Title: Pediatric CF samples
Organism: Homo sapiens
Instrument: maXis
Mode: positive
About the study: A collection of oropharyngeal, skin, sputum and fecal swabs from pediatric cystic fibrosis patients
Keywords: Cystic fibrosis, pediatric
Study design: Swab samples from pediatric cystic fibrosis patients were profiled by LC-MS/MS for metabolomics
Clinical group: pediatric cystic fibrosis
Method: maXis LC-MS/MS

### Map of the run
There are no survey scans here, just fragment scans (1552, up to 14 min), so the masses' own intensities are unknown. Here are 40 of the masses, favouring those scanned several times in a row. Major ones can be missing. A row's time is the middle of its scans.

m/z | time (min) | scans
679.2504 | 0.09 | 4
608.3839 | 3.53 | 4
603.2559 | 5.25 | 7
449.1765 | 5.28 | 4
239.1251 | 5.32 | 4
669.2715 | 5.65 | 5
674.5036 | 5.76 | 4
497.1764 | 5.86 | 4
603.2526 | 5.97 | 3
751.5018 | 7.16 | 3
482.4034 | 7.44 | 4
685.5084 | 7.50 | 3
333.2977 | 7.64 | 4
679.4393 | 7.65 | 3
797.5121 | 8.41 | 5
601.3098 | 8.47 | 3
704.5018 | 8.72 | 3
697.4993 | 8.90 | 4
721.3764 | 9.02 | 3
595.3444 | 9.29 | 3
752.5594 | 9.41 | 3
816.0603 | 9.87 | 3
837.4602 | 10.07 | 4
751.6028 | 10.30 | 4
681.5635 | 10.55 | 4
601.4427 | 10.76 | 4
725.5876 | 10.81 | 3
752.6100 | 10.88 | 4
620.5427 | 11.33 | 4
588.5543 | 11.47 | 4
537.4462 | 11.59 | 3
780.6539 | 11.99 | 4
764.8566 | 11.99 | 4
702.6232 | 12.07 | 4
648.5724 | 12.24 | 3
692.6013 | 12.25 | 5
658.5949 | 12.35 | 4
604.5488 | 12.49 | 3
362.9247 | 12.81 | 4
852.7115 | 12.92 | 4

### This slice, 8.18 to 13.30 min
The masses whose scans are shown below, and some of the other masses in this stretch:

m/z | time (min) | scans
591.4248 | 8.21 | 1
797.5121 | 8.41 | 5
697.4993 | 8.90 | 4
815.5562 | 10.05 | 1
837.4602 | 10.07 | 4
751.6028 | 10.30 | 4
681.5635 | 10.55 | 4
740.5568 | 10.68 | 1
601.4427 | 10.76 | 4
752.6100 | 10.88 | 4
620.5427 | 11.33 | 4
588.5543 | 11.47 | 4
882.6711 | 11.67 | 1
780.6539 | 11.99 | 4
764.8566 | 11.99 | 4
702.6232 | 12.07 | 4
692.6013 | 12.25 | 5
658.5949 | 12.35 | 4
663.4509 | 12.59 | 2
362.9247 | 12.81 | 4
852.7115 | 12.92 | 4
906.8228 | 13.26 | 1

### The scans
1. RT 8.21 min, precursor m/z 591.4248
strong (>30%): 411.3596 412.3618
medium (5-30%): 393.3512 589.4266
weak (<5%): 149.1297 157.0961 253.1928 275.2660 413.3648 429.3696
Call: Ion C35H59O7+, likely [M+H]+ of C35H58O7; structure open.
Possible structures for C35H58O7 [M+H]+ (probability): CCC(CCC(C)C1CCC2C3C(=O)C=C4CC(OC5OC(CO)C(O)C(O)C5O)CCC4(C)C3CCC12C)C(C)C (47%); not listed (53%)
Peak formulas, by exact mass: 429.3696 C29H49O2+ (C6H10O5 lost); 411.3596 C29H47O+ (C6H12O6 lost); 393.3512 C29H45+ (C6H14O7 lost)

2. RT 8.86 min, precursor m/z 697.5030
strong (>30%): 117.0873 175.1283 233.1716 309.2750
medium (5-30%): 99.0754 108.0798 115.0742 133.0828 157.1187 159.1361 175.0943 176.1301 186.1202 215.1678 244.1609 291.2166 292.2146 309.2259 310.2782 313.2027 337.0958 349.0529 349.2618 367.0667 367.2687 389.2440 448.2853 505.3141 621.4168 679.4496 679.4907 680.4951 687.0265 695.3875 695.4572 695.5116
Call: Level 4: C37H61FN10O2 | [M+H]+.
Peak formulas, by exact mass: 679.4907 C37H60FN10O+ (H2O lost); 505.3141 C23H38FN10O2+ (C14H24 lost); 448.2853 C27H35FN5+; 367.2687 C12H32FN10O2+; 349.2618 C24H33N2+; 292.2146 C12H27FN5O2+; 244.1609 C17H21F+•; 233.1716 C8H21N6O2+; 115.0742 C6H11O2+; 108.0798 C7H10N+

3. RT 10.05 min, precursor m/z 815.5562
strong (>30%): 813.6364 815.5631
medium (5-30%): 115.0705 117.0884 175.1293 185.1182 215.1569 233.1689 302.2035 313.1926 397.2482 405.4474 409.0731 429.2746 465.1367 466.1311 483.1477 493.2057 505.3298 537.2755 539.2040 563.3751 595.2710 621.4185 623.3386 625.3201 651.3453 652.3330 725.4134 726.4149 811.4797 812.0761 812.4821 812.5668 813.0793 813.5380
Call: Tentative composition C46H81NaO8P+. This ion alone may not settle the call. Some main peaks are unassigned, so the spectrum may be mixed.

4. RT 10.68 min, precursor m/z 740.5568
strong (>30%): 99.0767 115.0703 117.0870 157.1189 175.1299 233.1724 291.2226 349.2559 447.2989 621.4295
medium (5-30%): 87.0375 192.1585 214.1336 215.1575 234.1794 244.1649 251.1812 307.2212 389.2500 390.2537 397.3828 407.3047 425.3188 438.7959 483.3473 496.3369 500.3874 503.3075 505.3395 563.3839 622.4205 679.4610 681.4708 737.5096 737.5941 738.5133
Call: Tentative composition C42H79NO7P+. This ion alone may not settle the call. Some main peaks are unassigned, so the spectrum may be mixed.

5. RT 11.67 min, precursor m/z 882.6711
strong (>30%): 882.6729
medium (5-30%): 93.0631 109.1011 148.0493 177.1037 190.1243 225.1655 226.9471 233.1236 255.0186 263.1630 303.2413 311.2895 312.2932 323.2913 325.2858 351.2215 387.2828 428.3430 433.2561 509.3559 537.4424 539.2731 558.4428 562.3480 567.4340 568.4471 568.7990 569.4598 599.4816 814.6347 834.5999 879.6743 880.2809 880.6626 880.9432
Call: Fragments with one fitting formula: 148.0493 C7H6N3O+, 109.1011 C8H13+. No formula scored well. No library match.

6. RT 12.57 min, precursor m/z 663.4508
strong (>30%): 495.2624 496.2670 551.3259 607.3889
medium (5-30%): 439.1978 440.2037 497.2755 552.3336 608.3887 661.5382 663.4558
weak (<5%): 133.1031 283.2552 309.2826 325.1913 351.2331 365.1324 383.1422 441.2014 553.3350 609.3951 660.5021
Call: The ion is C42H64O4P+.
Peak formulas, by exact mass: 663.4558 C42H64O4P+ precursor; 607.3889 C38H56O4P+ (C4H8 lost); 552.3336 C34H49O4P+•; 551.3259 C34H48O4P+ (C8H16 lost); 495.2624 C30H40O4P+ (C12H24 lost)

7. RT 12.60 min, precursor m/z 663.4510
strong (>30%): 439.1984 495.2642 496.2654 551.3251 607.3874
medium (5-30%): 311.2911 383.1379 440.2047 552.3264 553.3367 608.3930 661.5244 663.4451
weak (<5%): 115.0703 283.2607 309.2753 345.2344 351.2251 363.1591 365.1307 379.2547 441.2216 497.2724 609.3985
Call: Putatively Tris(2,4-di-tert-butylphenyl)phosphate (C42H63O4P, [M+H]+): CC(C)(C)c1ccc(OP(=O)(Oc2ccc(C(C)(C)C)cc2C(C)(C)C)Oc2ccc(C(C)(C)C)cc2C(C)(C)C)c(C(C)(C)C)c1.
Peak formulas, by exact mass: 663.4451 C42H64O4P+ precursor; 607.3874 C38H56O4P+ (C4H8 lost); 551.3251 C34H48O4P+ (C8H16 lost); 495.2642 C30H40O4P+ (C12H24 lost); 383.1379 C22H24O4P+

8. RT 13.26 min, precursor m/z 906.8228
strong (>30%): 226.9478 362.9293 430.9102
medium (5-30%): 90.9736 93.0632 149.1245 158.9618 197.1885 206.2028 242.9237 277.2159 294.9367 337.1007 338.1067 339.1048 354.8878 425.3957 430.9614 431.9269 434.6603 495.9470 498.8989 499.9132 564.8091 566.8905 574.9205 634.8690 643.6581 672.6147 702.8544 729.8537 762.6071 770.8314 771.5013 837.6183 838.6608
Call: Reads as salt cluster ion.

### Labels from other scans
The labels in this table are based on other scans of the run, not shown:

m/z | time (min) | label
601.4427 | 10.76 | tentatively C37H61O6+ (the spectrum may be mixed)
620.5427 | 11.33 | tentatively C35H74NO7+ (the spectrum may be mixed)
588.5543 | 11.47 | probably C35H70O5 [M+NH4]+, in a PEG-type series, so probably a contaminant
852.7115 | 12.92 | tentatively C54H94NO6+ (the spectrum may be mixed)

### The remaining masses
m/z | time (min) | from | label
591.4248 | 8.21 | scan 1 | probably C35H58O7 [M+H]+
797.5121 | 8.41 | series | probably an ethoxylated polymer, one of a series 44.026 Da apart in neutral mass
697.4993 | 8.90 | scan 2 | probably C37H61FN10O2 [M+H]+
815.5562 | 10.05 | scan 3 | tentatively C46H81NaO8P+ (the spectrum may be mixed)
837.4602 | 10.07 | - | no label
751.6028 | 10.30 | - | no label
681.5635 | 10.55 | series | probably an ethoxylated polymer, one of a series 44.026 Da apart in neutral mass
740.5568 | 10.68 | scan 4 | tentatively C42H79NO7P+ (the spectrum may be mixed)
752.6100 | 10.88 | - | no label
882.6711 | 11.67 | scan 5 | no label
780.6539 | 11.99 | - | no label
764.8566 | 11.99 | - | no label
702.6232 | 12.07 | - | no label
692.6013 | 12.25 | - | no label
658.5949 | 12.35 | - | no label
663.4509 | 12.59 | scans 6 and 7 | putatively Tris(2,4-di-tert-butylphenyl)phosphate, C42H63O4P [M+H]+, usually a lab contaminant
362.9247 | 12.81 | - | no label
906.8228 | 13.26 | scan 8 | probably a salt cluster ion